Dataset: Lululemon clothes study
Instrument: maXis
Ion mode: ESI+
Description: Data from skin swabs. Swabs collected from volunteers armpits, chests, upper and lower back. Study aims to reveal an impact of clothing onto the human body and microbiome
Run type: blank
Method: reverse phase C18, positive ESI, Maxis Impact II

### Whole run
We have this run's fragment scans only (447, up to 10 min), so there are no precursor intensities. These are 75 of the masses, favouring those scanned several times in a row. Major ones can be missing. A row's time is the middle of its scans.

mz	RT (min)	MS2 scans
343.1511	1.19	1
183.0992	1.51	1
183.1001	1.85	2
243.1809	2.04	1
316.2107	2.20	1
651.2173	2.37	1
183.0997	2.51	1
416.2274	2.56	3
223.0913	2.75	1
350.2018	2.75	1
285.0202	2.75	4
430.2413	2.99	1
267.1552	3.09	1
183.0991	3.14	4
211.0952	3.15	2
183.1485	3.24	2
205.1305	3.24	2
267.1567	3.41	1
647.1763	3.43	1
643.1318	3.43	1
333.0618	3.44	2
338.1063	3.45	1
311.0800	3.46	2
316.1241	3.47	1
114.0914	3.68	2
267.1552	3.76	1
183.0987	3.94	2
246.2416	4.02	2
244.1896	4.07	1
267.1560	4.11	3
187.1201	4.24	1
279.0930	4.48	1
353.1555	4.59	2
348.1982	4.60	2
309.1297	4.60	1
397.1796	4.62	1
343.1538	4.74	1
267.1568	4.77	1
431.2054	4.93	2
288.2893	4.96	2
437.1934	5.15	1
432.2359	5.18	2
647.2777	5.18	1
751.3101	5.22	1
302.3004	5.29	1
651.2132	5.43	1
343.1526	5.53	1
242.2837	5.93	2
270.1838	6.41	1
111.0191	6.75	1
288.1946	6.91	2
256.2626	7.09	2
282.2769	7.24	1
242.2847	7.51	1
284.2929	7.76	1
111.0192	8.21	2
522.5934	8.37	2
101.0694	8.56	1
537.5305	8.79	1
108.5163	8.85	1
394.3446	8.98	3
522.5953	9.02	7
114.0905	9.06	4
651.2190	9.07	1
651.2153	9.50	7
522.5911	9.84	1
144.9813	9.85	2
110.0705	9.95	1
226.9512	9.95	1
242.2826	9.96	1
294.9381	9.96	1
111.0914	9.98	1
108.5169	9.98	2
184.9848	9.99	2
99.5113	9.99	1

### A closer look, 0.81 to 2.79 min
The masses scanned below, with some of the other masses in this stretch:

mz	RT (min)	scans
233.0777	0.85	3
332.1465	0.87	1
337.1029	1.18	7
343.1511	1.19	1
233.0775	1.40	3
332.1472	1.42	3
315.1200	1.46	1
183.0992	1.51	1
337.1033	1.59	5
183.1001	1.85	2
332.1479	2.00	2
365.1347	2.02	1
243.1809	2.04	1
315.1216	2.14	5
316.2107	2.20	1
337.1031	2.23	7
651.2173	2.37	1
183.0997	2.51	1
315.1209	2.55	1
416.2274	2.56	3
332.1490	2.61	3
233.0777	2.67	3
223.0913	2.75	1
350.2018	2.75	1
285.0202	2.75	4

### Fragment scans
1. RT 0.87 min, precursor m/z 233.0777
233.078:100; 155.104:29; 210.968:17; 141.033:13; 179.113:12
Tentative composition C11H14NaO4+. This ion alone may not settle the call.

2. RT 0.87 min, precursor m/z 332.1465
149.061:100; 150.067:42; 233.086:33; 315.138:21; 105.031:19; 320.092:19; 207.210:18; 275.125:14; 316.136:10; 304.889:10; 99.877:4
Composition C18H22NO5+; not identified further. This scan alone may not settle the call.
Peak formulas, by exact mass: 149.061 C9H9O2+; 275.125 C16H19O4+ loss of C2H3NO

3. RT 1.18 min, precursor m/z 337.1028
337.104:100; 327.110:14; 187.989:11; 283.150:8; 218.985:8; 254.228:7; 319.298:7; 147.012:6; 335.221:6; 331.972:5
Tentative composition C18H18NaO5+. This ion alone may not settle the call.

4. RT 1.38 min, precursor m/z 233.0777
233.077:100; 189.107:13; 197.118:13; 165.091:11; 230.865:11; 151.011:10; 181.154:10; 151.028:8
Tentative composition C11H14NaO4+. This scan alone may not settle the call.

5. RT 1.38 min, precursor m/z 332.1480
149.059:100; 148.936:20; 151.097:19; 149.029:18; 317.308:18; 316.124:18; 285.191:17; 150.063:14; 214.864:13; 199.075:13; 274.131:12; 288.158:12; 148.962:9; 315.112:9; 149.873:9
Best structure, with high confidence: Diethylene glycol dibenzoate, O=C(OCCOCCOC(=O)c1ccccc1)c1ccccc1 (C18H18O5, [M+NH4]+). This scan alone may not settle the call.
Peak formulas, by exact mass: 149.059 C9H9O2+; 151.097 C6H15O4+; 199.075 C13H11O2+; 288.158 C17H22NO3+ loss of CO2
Candidates for C18H18O5 [M+NH4]+, with the chance of each: 0.91 Diethylene glycol dibenzoate, O=C(OCCOCCOC(=O)c1ccccc1)c1ccccc1; 0.09 something else

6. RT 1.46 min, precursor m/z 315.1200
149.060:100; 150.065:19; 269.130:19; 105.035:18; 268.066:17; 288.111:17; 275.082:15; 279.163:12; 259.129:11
[M+H]+ of C18H18O5, probably Diethylene glycol dibenzoate, O=C(OCCOCCOC(=O)c1ccccc1)c1ccccc1. This scan alone may not settle the call.
Peak formulas, by exact mass: 105.035 C7H5O+ benzoyl; 149.060 C9H9O2+
Candidates for C18H18O5 [M+H]+, with the chance of each: 0.90 Diethylene glycol dibenzoate, O=C(OCCOCCOC(=O)c1ccccc1)c1ccccc1; 0.10 something else

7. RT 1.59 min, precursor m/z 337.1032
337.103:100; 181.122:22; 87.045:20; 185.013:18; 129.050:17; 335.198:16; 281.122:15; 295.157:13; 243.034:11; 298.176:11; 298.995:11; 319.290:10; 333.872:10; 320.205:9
Tentative composition C18H18NaO5+. This ion alone may not settle the call.

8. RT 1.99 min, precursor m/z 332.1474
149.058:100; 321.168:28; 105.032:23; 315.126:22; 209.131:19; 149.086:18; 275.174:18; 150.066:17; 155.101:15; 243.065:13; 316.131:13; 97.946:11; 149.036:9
[M+NH4]+ of C18H18O5, probably Diethylene glycol dibenzoate, O=C(OCCOCCOC(=O)c1ccccc1)c1ccccc1. This scan alone may not settle the call.
Peak formulas, by exact mass: 149.058 C9H9O2+; 209.131 C16H17+; 243.065 C14H11O4+ loss of C4H11NO; 315.126 C18H19O5+ loss of NH3
Candidates for C18H18O5 [M+NH4]+, with the chance of each: 0.73 Diethylene glycol dibenzoate, O=C(OCCOCCOC(=O)c1ccccc1)c1ccccc1; 0.27 something else

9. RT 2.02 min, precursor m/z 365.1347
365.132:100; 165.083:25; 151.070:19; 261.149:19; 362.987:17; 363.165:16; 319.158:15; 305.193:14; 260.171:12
Tentative composition C20H22NaO5+. This ion alone may not settle the call.

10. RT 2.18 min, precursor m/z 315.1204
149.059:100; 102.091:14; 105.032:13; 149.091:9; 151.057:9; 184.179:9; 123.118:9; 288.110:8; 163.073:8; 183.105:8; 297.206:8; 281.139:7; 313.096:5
Tentatively Diethylene glycol dibenzoate, O=C(OCCOCCOC(=O)c1ccccc1)c1ccccc1 or a related isomer (C18H18O5, [M+H]+).
Peak formulas, by exact mass: 105.032 C7H5O+; 149.059 C9H9O2+
Candidates for C18H18O5 [M+H]+, with the chance of each: 0.44 Diethylene glycol dibenzoate, O=C(OCCOCCOC(=O)c1ccccc1)c1ccccc1; 0.56 something else

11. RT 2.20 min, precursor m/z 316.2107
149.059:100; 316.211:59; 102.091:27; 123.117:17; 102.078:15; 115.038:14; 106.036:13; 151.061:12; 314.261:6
Ion C16H30NO5+, likely [M+H]+ of C16H29NO5; structure open. This scan alone may not settle the call.
Peak formulas, by exact mass: 102.091 C5H12NO+; 115.038 C5H7O3+; 123.117 C9H15+; 149.059 C9H9O2+; 316.211 C16H30NO5+ (precursor)
Candidates for C16H29NO5 [M+H]+, with the chance of each: 0.09 COC(=O)CCC(=O)OCCN1C(C)(C)CC(O)CC1(C)C; 0.03 CC1(C)CC(OC(=O)CCCC(=O)O)CC(C)(C)N1CCO (in silico); 0.88 something else

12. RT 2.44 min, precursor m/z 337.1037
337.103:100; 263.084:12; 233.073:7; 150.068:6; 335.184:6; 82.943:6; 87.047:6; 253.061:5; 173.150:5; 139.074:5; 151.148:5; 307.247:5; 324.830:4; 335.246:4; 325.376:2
Tentative composition C18H18NaO5+. This ion alone may not settle the call.

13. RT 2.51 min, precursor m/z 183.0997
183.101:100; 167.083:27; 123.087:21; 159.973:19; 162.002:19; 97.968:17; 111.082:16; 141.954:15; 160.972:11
Tentative composition C10H15O3+. This scan alone may not settle the call.

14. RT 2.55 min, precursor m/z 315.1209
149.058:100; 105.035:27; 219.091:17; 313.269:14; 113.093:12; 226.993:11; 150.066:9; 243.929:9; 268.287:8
[M+H]+ of C18H18O5, probably Diethylene glycol dibenzoate, O=C(OCCOCCOC(=O)c1ccccc1)c1ccccc1. This scan alone may not settle the call.
Peak formulas, by exact mass: 105.035 C7H5O+ benzoyl; 149.058 C9H9O2+
Candidates for C18H18O5 [M+H]+, with the chance of each: 0.71 Diethylene glycol dibenzoate, O=C(OCCOCCOC(=O)c1ccccc1)c1ccccc1; 0.29 something else

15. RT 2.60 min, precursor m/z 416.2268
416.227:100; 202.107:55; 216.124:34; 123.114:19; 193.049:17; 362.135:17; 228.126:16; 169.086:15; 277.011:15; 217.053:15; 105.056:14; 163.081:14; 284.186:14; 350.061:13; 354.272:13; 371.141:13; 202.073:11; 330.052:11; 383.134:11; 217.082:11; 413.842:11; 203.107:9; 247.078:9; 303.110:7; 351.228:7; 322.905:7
Composition C20H34NO8+; not identified further. This scan alone may not settle the call.

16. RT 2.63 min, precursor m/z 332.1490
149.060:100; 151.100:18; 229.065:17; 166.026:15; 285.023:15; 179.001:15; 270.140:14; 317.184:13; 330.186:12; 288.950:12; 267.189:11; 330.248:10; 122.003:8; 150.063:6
Tentative composition C18H22NO5+.
Peak formulas, by exact mass: 149.060 C9H9O2+; 229.065 C17H9O+

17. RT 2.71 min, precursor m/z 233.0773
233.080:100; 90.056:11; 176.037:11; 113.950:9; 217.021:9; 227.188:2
Composition C11H14NaO4+; not identified further. This ion alone may not settle the call.

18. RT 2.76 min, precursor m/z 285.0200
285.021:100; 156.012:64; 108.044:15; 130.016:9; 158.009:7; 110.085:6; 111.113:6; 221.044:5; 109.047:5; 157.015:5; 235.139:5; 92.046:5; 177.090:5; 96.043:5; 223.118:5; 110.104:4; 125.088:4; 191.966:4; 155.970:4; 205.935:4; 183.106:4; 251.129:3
Tentatively Sulfaclozine, Nc1ccc(S(=O)(=O)Nc2cncc(Cl)n2)cc1 (C10H9ClN4O2S, [M+H]+).
Peak formulas, by exact mass: 96.043 C5H6NO+; 108.044 C6H6NO+; 130.016 C4H5ClN3+; 156.012 C6H6NO2S+; 285.021 C10H10ClN4O2S+ (precursor)
Candidates for C10H9ClN4O2S [M+H]+, with the chance of each: 0.56 Sulfaclozine, Nc1ccc(S(=O)(=O)Nc2cncc(Cl)n2)cc1; 0.33 Sulfachloropyridazine, Nc1ccc(S(=O)(=O)Nc2ccc(Cl)nn2)cc1; 0.05 sulfachlorpyrazine, Nc1ccc(S(=O)(=O)Nc2cnc(Cl)cn2)cc1; 0.06 something else

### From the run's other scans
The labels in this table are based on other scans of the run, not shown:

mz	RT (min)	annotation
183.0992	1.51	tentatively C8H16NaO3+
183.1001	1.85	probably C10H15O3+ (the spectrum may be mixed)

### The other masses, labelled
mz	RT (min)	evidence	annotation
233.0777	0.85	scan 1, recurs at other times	tentatively C11H14NaO4+ (perhaps background, or a peak's tail)
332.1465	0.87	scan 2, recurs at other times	probably C18H22NO5+ (perhaps background, or a peak's tail)
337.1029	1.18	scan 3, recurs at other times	tentatively C18H18NaO5+ (perhaps background, or a peak's tail)
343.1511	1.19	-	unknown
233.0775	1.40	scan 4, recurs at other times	tentatively C11H14NaO4+ (perhaps background, or a peak's tail)
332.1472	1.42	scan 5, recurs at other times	likely Diethylene glycol dibenzoate, C18H18O5 [M+NH4]+, usually a lab contaminant (perhaps background, or a peak's tail)
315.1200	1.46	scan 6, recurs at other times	likely Diethylene glycol dibenzoate, C18H18O5 [M+H]+, usually a lab contaminant (perhaps background, or a peak's tail)
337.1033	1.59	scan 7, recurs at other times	tentatively C18H18NaO5+ (perhaps background, or a peak's tail)
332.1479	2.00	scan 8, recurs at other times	likely Diethylene glycol dibenzoate, C18H18O5 [M+NH4]+, usually a lab contaminant (perhaps background, or a peak's tail)
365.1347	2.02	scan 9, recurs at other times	tentatively C20H22NaO5+ (perhaps background, or a peak's tail)
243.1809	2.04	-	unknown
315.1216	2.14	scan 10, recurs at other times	tentatively Diethylene glycol dibenzoate or an isomer, C18H18O5 [M+H]+, usually a lab contaminant (perhaps background, or a peak's tail)
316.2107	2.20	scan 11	probably C16H29NO5 [M+H]+
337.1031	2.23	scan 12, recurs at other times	tentatively C18H18NaO5+ (perhaps background, or a peak's tail)
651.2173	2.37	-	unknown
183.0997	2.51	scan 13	tentatively C10H15O3+
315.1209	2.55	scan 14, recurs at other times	likely Diethylene glycol dibenzoate, C18H18O5 [M+H]+, usually a lab contaminant (perhaps background, or a peak's tail)
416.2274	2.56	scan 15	probably C20H34NO8+
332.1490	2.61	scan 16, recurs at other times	tentatively C18H22NO5+ (perhaps background, or a peak's tail)
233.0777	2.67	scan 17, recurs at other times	probably C11H14NaO4+ (perhaps background, or a peak's tail)
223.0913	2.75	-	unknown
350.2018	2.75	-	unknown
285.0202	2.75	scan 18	tentatively Sulfaclozine, C10H9ClN4O2S [M+H]+, often an added standard